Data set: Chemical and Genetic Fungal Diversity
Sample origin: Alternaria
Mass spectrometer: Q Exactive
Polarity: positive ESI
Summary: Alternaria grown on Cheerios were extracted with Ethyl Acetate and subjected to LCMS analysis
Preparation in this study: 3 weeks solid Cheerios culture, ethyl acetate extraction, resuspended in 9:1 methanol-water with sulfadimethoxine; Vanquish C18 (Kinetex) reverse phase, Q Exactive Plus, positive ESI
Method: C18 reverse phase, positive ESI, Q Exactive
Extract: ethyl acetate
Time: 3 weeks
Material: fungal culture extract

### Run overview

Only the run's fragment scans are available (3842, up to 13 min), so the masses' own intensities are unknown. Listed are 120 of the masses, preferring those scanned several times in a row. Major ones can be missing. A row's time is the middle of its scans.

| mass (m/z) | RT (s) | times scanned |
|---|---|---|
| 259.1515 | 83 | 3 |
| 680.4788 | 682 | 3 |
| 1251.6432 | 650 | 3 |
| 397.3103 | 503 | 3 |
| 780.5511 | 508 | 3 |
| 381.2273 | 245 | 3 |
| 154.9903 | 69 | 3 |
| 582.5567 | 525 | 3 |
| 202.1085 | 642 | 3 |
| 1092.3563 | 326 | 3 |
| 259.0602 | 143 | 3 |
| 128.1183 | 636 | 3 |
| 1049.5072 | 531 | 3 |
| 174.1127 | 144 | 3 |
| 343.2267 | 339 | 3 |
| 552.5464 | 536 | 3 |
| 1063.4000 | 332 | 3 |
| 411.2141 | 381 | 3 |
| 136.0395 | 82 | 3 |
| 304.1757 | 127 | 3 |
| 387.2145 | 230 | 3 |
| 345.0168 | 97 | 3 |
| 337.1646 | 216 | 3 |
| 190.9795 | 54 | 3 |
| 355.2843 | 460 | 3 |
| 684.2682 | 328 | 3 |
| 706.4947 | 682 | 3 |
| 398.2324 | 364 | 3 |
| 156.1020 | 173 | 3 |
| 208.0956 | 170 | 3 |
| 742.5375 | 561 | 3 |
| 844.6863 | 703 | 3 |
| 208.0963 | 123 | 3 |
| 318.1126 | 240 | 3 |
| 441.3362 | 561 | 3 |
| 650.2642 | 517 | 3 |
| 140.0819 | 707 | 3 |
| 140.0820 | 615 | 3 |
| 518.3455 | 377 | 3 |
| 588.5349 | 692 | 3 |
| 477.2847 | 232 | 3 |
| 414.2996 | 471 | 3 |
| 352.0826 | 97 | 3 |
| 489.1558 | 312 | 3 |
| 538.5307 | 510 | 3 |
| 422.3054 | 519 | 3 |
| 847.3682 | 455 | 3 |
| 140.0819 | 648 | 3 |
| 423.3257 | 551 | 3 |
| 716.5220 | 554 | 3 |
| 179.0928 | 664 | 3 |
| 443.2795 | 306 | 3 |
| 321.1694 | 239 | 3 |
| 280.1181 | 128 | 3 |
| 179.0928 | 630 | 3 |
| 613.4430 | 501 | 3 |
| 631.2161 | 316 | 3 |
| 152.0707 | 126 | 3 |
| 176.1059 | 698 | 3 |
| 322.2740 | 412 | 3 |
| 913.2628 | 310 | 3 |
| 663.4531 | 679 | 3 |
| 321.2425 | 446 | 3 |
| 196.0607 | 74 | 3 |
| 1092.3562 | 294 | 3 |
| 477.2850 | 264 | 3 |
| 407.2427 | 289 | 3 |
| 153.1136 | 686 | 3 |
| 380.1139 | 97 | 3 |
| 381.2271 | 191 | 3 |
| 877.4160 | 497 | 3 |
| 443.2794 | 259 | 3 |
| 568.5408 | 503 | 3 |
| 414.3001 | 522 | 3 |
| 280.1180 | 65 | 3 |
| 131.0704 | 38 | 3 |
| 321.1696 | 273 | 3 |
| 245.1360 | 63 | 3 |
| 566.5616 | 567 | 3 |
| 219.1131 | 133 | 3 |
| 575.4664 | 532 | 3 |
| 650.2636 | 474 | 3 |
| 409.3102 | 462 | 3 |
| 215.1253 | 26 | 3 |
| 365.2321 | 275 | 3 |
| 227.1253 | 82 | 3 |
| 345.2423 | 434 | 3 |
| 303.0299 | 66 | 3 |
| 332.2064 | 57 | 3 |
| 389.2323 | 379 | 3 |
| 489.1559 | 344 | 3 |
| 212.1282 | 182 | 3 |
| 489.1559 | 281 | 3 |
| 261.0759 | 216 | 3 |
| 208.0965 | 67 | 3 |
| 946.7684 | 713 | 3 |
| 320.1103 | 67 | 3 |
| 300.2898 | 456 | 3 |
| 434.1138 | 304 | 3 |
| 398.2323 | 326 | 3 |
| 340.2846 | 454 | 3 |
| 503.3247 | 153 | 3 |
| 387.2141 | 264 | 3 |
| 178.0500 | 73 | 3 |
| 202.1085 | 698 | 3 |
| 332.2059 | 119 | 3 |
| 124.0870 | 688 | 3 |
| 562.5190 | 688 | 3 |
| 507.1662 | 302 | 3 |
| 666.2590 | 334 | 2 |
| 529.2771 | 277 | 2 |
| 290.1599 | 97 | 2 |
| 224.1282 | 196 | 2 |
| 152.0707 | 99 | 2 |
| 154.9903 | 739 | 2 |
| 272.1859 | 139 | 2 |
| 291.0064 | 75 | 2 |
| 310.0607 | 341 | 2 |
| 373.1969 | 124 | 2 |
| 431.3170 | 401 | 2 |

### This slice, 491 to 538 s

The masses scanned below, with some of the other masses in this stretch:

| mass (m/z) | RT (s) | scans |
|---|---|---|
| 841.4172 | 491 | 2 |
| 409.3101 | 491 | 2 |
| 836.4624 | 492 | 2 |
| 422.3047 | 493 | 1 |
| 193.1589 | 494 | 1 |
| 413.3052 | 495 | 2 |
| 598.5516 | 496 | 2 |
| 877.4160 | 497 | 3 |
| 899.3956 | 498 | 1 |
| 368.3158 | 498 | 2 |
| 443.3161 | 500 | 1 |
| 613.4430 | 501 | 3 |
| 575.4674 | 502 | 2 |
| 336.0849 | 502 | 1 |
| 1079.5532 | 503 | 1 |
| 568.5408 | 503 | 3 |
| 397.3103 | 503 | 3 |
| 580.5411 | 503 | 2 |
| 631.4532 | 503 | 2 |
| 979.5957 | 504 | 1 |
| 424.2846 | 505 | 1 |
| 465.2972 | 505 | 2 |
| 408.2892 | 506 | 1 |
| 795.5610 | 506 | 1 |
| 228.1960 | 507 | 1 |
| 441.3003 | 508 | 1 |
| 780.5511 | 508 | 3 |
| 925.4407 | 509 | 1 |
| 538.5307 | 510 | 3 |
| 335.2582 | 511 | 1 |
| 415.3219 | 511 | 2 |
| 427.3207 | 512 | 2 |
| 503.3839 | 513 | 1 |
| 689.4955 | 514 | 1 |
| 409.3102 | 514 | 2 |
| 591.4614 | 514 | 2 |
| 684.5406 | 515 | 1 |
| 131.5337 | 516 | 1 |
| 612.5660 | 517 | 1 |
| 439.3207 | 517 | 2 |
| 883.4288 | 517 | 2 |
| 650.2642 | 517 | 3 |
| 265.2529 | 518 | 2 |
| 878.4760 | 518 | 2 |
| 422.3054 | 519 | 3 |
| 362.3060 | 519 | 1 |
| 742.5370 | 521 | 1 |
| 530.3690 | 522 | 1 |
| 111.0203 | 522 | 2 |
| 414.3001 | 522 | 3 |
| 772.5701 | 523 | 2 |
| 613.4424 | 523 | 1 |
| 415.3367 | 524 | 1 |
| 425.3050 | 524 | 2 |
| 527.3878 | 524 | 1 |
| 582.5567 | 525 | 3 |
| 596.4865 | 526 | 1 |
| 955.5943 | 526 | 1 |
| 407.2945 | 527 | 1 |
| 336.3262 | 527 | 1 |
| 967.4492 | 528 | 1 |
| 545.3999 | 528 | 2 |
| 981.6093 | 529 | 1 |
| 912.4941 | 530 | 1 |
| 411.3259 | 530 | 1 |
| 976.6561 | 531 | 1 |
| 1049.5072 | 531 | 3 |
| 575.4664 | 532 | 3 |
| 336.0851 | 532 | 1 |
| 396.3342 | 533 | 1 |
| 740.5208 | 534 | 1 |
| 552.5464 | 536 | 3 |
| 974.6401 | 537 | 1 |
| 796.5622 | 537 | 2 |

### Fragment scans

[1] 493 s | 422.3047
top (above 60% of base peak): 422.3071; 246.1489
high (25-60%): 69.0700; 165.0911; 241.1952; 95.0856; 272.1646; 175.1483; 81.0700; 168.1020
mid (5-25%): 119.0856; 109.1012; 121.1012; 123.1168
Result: Ion formula probably C28H40NO2+.
Peak assignments: 422.3071 C28H40NO2+ (precursor) | 272.1646 C17H22NO2+ | 246.1489 C15H20NO2+ | 241.1952 C18H25+ | 175.1483 C13H19+ | 168.1020 C9H14NO2+ | 165.0911 C10H13O2+ | 123.1168 C9H15+ | 121.1012 C9H13+ | 119.0856 C9H11+ | 109.1012 C8H13+ | 95.0856 C7H11+ | 81.0700 C6H9+ | 69.0700 C5H9+

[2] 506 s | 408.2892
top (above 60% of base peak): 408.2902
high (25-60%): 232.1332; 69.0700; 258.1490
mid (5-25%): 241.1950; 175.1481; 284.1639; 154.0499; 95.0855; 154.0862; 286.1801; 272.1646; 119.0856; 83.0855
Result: Tentative formulas, best first: C27H38NO2+ 0.68. Assuming C27H38NO2+: fragments: 286.1801 C18H24NO2+, 284.1639 C18H22NO2+, 272.1646 C17H22NO2+, 258.1490 C16H20NO2+, 241.1950 C18H25+, 232.1332 C14H18NO2+, 175.1481 C13H19+, 154.0862 C8H12NO2+, 119.0856 C9H11+, 95.0855 C7H11+, 83.0855 C6H11+, 69.0700 C5H9+.

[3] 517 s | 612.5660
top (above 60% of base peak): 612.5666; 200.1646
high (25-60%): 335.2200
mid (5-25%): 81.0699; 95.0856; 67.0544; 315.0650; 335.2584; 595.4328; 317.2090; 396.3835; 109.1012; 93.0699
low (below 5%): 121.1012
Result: Small ions: 121.1012 C9H13+, 109.1012 C8H13+, 95.0856 C7H11+, 93.0699 C7H9+, 81.0699 C6H9+, 67.0544 C5H7+.

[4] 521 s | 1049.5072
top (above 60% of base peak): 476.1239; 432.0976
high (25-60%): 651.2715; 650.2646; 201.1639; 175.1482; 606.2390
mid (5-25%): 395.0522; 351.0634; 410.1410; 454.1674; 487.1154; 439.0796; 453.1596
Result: Unknown.

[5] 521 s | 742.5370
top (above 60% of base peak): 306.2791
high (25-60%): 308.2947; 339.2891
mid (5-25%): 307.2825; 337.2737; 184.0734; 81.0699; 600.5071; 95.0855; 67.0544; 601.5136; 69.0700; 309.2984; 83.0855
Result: Ion formula probably C41H77NO8P+. Likely class: Glycerophospholipids.
Peak assignments: 339.2891 C21H39O3+ | 337.2737 C21H37O3+ | 308.2947 C20H38NO+ | 306.2791 C20H36NO+ | 184.0734 C5H15NO4P+ | 95.0855 C7H11+ | 83.0855 C6H11+ | 81.0699 C6H9+ | 69.0700 C5H9+ | 67.0544 C5H7+

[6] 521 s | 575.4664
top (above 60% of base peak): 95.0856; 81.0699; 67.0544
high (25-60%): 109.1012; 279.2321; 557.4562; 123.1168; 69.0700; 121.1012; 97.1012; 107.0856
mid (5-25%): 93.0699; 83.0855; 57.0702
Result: Ion formula probably C36H63O5+.
Peak assignments: 557.4562 C36H61O4+ | 279.2321 C18H31O2+ | 123.1168 C9H15+ | 121.1012 C9H13+ | 109.1012 C8H13+ | 107.0856 C8H11+ | 97.1012 C7H13+ | 95.0856 C7H11+ | 93.0699 C7H9+ | 83.0855 C6H11+ | 81.0699 C6H9+ | 69.0700 C5H9+ | 67.0544 C5H7+ | 57.0702 C4H9+

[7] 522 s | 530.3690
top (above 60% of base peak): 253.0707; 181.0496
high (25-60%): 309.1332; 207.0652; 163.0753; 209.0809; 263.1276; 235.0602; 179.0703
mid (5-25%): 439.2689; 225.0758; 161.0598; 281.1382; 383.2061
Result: C28H52NO8+; most likely C28H48O8 as [M+NH4]+. No structure assigned.
Peak assignments: 281.1382 C15H21O5+ | 263.1276 C15H19O4+ | 253.0707 C12H13O6+ | 235.0602 C12H11O5+ | 225.0758 C11H13O5+ | 209.0809 C11H13O4+ | 207.0652 C11H11O4+ | 181.0496 C9H9O4+ | 179.0703 C10H11O3+ | 163.0753 C10H11O2+ | 161.0598 C10H9O2+

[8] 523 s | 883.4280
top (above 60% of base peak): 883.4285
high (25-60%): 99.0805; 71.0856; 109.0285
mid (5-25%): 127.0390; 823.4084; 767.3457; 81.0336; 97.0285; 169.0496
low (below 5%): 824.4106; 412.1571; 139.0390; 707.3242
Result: C42H68NaO18+; most likely C42H68O18 as [M+Na]+. No structure assigned.
Peak assignments: 883.4285 C42H68NaO18+ (precursor) | 823.4084 C40H64NaO16+ | 767.3457 C36H56NaO16+ | 707.3242 C34H52NaO14+ | 169.0496 C8H9O4+ | 139.0390 C7H7O3+ | 127.0390 C6H7O3+ | 109.0285 C6H5O2+ | 99.0805 C6H11O+ | 97.0285 C5H5O2+ | 81.0336 C5H5O+ | 71.0856 C5H11+

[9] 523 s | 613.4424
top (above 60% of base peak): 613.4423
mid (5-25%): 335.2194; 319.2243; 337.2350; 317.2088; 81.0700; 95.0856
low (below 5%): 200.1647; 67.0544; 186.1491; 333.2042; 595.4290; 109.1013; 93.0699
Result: Ion formula probably C33H61N2O8+. A better scan would help confirm this.

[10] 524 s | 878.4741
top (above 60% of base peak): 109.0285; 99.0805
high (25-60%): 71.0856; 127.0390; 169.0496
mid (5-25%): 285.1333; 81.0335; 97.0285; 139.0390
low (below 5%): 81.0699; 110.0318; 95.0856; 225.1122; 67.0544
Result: Appears at about the same time as scan 8, and the two masses fit one molecule, C42H68O18, as [M+Na]+ there and [M+NH4]+ here. That would make the ion C42H72NO18+.
Peak assignments: 285.1333 C14H21O6+ | 169.0496 C8H9O4+ | 139.0390 C7H7O3+ | 127.0390 C6H7O3+ | 109.0285 C6H5O2+ | 99.0805 C6H11O+ | 97.0285 C5H5O2+ | 81.0699 C6H9+ | 81.0335 C5H5O+ | 71.0856 C5H11+

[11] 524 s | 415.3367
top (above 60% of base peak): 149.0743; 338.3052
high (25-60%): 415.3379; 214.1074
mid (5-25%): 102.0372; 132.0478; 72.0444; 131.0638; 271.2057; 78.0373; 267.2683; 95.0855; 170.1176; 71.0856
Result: Ion formula probably C23H47N2O2S+.
Chance of each structure for C23H46N2O2S [M+H]+: CCCCCCCCCCCCCCCCCC(=O)NCCC(=O)NCCS (in silico) 0.13 | not listed 0.87
Peak assignments: 415.3379 C23H47N2O2S+ (precursor) | 338.3052 C21H40NO2+ | 267.2683 C18H35O+ | 170.1176 C9H16NO2+ | 149.0743 C5H13N2OS+ | 132.0478 C5H10NOS+ | 131.0638 C5H11N2S+ | 102.0372 C4H8NS+ | 95.0855 C7H11+ | 78.0373 C2H8NS+ | 72.0444 C3H6NO+ | 71.0856 C5H11+

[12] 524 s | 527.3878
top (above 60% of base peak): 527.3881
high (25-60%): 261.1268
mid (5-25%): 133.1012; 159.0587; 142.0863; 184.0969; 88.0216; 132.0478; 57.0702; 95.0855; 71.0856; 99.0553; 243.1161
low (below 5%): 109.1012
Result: Ion formula probably C29H55N2O4S+.
Peak assignments: 527.3881 C29H55N2O4S+ (precursor) | 184.0969 C9H14NO3+ | 159.0587 C6H11N2OS+ | 142.0863 C7H12NO2+ | 133.1012 C10H13+ | 132.0478 C5H10NOS+ | 109.1012 C8H13+ | 99.0553 C4H7N2O+ | 95.0855 C7H11+ | 88.0216 C3H6NS+ | 71.0856 C5H11+ | 57.0702 C4H9+

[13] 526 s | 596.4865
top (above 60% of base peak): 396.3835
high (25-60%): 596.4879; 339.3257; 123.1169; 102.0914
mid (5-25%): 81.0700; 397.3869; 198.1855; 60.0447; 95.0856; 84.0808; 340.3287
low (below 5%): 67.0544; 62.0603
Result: C35H66NO6+; most likely C35H65NO6 as [M+H]+. No structure assigned.
Chance of each structure for C35H65NO6 [M+H]+: CCCCCCCCCCCCCCCCCCCC(=O)OCCN1C(C)(C)CC(OC(=O)CCC(=O)O)CC1(C)C (in silico) 0.15 | not listed 0.85
Peak assignments: 596.4879 C35H66NO6+ (precursor) | 396.3835 C25H50NO2+ | 339.3257 C22H43O2+ | 198.1855 C12H24NO+ | 123.1169 C9H15+ | 102.0914 C5H12NO+ | 95.0856 C7H11+ | 84.0808 C5H10N+ | 81.0700 C6H9+ | 67.0544 C5H7+ | 62.0603 C2H8NO+ | 60.0447 C2H6NO+

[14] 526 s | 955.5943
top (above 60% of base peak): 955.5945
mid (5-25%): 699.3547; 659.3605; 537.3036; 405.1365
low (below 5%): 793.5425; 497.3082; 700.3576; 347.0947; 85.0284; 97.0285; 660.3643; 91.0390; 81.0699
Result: Mass differences fit C6H10O5 to 793.5425. Small ions: 97.0285 C5H5O2+, 91.0390 C3H7O3+, 85.0284 C4H5O2+, 81.0699 C6H9+.

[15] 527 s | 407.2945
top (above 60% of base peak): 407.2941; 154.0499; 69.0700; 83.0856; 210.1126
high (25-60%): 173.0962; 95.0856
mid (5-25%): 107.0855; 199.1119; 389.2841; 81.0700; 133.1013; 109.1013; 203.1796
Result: Ion formula probably C28H39O2+. A better scan would help confirm this.
Peak assignments: 407.2941 C28H39O2+ (precursor) | 389.2841 C28H37O+ | 203.1796 C15H23+ | 199.1119 C14H15O+ | 173.0962 C12H13O+ | 133.1013 C10H13+ | 109.1013 C8H13+ | 107.0855 C8H11+ | 95.0856 C7H11+ | 83.0856 C6H11+ | 81.0700 C6H9+ | 69.0700 C5H9+

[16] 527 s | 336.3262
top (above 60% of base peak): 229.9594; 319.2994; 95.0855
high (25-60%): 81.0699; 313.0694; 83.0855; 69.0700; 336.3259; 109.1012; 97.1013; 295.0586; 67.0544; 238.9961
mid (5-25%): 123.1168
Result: Composition C22H42NO+; not identified further. A better scan would help confirm this.
Peak assignments: 336.3259 C22H42NO+ (precursor) | 319.2994 C22H39O+ | 123.1168 C9H15+ | 109.1012 C8H13+ | 97.1013 C7H13+ | 95.0855 C7H11+ | 83.0855 C6H11+ | 81.0699 C6H9+ | 69.0700 C5H9+ | 67.0544 C5H7+

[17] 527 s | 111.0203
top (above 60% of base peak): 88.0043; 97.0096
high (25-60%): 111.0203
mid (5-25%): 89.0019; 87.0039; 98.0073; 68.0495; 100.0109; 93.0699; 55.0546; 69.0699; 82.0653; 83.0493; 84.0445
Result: Unknown.

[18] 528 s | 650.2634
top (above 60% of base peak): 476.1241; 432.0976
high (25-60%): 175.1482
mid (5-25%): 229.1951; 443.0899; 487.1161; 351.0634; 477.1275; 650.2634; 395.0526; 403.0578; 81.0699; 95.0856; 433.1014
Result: Small ions: 95.0856 C7H11+, 81.0699 C6H9+.

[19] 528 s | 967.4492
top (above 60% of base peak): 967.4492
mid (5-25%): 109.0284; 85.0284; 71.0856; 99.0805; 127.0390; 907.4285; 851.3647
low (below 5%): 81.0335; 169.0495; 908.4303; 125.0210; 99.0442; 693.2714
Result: Ion formula probably C46H72NaO20+.
Peak assignments: 967.4492 C46H72NaO20+ (precursor) | 907.4285 C44H68NaO18+ | 851.3647 C40H60NaO18+ | 693.2714 C32H46NaO15+ | 169.0495 C8H9O4+ | 127.0390 C6H7O3+ | 125.0210 C4H6NaO3+ | 109.0284 C6H5O2+ | 99.0805 C6H11O+ | 99.0442 C5H7O2+ | 85.0284 C4H5O2+ | 81.0335 C5H5O+ | 71.0856 C5H11+

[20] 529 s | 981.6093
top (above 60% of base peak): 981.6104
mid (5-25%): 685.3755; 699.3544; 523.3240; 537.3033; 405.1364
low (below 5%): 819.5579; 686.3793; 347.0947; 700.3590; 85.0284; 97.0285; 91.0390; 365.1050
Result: Mass differences fit C6H10O5 to 819.5579. Small ions: 97.0285 C5H5O2+, 91.0390 C3H7O3+, 85.0284 C4H5O2+.

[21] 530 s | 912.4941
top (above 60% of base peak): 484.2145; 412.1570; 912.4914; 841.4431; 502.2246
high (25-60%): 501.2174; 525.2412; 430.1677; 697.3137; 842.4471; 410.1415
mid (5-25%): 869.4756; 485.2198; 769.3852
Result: No confident match or formula.

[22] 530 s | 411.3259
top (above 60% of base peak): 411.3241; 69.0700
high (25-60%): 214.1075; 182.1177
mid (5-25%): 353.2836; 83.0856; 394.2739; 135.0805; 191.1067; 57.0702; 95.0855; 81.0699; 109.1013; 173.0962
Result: C28H43O2+; most likely C28H42O2 as [M+H]+. No structure assigned.
Chance of each structure for C28H42O2 [M+H]+: cyathisterone, CC(C)C(C)C=CC(C)C1CCC2C3=CC(=O)C4CC(=O)CCC4(C)C3CCC21C 0.08 | CC(C)C(C)C=CC(C)C1CCC2C3=CC=C4CC(O)CCC4(C)C3C(=O)CC21C 0.04 | not listed 0.88
Peak assignments: 411.3241 C28H43O2+ (precursor) | 353.2836 C25H37O+ | 191.1067 C12H15O2+ | 173.0962 C12H13O+ | 135.0805 C9H11O+ | 109.1013 C8H13+ | 95.0855 C7H11+ | 83.0856 C6H11+ | 81.0699 C6H9+ | 69.0700 C5H9+ | 57.0702 C4H9+

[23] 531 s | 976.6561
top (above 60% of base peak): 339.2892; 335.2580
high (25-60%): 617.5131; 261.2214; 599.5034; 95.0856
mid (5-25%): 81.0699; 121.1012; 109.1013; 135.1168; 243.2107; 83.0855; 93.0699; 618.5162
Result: Small ions: 135.1168 C10H15+, 121.1012 C9H13+, 109.1013 C8H13+, 95.0856 C7H11+, 93.0699 C7H9+, 83.0855 C6H11+, 81.0699 C6H9+.

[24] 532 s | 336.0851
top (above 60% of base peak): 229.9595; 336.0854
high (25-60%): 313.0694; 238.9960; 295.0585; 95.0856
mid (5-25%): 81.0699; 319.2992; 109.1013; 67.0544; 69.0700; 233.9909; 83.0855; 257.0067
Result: Small ions: 109.1013 C8H13+, 95.0856 C7H11+, 83.0855 C6H11+, 81.0699 C6H9+, 69.0700 C5H9+, 67.0544 C5H7+.

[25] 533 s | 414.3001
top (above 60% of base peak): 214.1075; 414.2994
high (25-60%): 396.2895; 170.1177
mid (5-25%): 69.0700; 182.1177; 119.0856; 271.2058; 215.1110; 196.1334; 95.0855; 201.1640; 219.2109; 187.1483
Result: C26H40NO3+; most likely C26H39NO3 as [M+H]+. No structure assigned.
Chance of each structure for C26H39NO3 [M+H]+: CC=C(C)C1C=CC2CC(C)CC(C)C2C1C(O)=C1C(=O)C(C(C)CC)N(C)C1=O 0.28 | Trichobotrysin E, CC=C(C)C1C(C)=CC2CCCC(C)C2C1C(O)=C1C(=O)C(C(C)CC)N(C)C1=O 0.17 | not listed 0.55
Peak assignments: 414.2994 C26H40NO3+ (precursor) | 396.2895 C26H38NO2+ | 271.2058 C19H27O+ | 219.2109 C16H27+ | 201.1640 C15H21+ | 196.1334 C11H18NO2+ | 187.1483 C14H19+ | 182.1177 C10H16NO2+ | 170.1177 C9H16NO2+ | 119.0856 C9H11+ | 95.0855 C7H11+ | 69.0700 C5H9+

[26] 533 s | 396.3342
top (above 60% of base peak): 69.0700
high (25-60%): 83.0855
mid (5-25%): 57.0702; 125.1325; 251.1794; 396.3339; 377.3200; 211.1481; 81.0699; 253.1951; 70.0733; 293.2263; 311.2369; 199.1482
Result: Small ions: 125.1325 C9H17+, 83.0855 C6H11+, 81.0699 C6H9+, 69.0700 C5H9+, 57.0702 C4H9+.

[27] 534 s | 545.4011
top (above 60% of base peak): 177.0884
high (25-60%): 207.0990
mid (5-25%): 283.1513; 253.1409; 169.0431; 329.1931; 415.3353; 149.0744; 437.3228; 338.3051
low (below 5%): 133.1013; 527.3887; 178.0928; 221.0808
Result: C29H57N2O5S+; most likely C29H56N2O5S as [M+H]+. No structure assigned.

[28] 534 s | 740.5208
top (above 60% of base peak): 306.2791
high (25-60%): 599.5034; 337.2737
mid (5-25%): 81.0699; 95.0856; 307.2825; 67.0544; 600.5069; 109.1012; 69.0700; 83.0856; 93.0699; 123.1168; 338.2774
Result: Likely the lipid PE 34:1 (C39H76NO8P, [M+Na]+). Another ion of the same compound would help confirm this.
Peak assignments: 337.2737 C21H37O3+ | 306.2791 C20H36NO+ | 123.1168 C9H15+ | 109.1012 C8H13+ | 95.0856 C7H11+ | 93.0699 C7H9+ | 83.0856 C6H11+ | 81.0699 C6H9+ | 69.0700 C5H9+ | 67.0544 C5H7+

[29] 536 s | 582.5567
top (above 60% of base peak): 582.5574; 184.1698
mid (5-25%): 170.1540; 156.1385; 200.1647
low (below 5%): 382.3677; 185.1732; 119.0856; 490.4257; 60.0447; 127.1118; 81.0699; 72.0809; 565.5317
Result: Ion formula probably C35H72N3O3+.
Peak assignments: 582.5574 C35H72N3O3+ (precursor) | 382.3677 C24H48NO2+ | 200.1647 C11H22NO2+ | 184.1698 C11H22NO+ | 170.1540 C10H20NO+ | 156.1385 C9H18NO+ | 127.1118 C8H15O+ | 119.0856 C9H11+ | 81.0699 C6H9+ | 60.0447 C2H6NO+

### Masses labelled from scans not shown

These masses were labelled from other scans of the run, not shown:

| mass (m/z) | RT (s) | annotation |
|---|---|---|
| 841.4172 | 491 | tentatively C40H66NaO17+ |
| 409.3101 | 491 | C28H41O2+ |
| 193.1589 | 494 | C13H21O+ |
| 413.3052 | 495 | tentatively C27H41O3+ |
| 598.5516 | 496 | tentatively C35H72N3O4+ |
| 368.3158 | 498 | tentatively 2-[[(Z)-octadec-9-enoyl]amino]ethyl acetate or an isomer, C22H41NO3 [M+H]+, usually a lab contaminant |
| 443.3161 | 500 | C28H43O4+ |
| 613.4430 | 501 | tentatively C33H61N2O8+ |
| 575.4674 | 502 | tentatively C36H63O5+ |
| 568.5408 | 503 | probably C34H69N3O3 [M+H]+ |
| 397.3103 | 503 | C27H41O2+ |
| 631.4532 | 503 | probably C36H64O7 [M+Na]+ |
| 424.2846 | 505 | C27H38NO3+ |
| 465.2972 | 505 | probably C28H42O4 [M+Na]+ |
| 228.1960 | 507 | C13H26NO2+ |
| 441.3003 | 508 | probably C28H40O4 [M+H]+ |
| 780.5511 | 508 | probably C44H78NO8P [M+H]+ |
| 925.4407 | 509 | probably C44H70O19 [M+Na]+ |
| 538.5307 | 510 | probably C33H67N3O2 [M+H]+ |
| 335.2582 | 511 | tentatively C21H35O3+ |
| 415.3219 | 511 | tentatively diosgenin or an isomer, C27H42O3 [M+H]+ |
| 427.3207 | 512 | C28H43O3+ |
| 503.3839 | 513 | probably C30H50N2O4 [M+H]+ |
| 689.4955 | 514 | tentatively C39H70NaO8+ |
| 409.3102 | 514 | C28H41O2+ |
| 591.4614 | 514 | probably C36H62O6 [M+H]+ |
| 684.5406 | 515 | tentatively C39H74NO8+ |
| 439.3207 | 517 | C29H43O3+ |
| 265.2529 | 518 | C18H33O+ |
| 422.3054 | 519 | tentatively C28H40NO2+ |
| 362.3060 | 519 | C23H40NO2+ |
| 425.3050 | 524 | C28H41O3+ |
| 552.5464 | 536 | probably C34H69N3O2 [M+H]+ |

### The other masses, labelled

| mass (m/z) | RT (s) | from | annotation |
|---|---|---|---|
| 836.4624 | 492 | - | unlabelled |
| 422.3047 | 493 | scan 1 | tentatively C28H40NO2+ |
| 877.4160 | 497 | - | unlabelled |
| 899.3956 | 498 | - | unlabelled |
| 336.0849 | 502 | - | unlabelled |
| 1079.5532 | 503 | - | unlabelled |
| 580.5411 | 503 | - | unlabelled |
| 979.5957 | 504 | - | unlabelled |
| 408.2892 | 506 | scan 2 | unlabelled |
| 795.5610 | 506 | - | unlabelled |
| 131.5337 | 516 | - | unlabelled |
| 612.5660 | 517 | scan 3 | unlabelled |
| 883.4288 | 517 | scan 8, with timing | probably [M+Na]+ of the molecule that gives 878.4760 (C42H68O18) |
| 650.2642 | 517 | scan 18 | unlabelled |
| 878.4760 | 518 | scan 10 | probably C42H68O18 [M+NH4]+ |
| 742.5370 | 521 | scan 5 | tentatively C41H77NO8P+ |
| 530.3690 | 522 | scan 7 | probably C28H48O8 [M+NH4]+ |
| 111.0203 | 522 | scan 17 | unlabelled |
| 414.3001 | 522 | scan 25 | probably C26H39NO3 [M+H]+ |
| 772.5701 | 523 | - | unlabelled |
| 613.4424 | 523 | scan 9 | tentatively C33H61N2O8+ |
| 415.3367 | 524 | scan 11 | tentatively C23H47N2O2S+ |
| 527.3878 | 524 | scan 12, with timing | probably [M+H-H2O]+ of the molecule that gives 545.3999 (C29H56N2O5S) |
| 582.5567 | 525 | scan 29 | tentatively C35H72N3O3+ |
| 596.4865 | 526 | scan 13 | probably C35H65NO6 [M+H]+ |
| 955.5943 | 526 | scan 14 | unlabelled |
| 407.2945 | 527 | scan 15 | tentatively C28H39O2+ |
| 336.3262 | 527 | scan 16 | probably C22H42NO+ |
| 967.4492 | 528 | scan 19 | tentatively C46H72NaO20+ |
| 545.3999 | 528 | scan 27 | probably C29H56N2O5S [M+H]+ |
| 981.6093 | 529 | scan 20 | unlabelled |
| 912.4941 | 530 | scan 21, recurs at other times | unlabelled (perhaps background, or a peak's tail) |
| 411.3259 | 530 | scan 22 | probably C28H42O2 [M+H]+ |
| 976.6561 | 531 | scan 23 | unlabelled |
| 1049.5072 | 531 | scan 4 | unlabelled |
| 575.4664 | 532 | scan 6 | tentatively C36H63O5+ |
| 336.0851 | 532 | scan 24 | unlabelled |
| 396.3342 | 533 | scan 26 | unlabelled |
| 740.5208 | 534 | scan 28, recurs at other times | likely PE 34:1, C39H76NO8P [M+Na]+ (perhaps background, or a peak's tail) |
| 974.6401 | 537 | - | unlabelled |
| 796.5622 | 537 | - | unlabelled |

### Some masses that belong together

- At 518 s, 2 masses probably come from one molecule, C42H68O18: 878.4760 [M+NH4]+ and 883.4288 [M+Na]+.
- At 528 s, 2 masses probably come from one molecule, C29H56N2O5S: 545.3999 [M+H]+ and 527.3878 [M+H-H2O]+.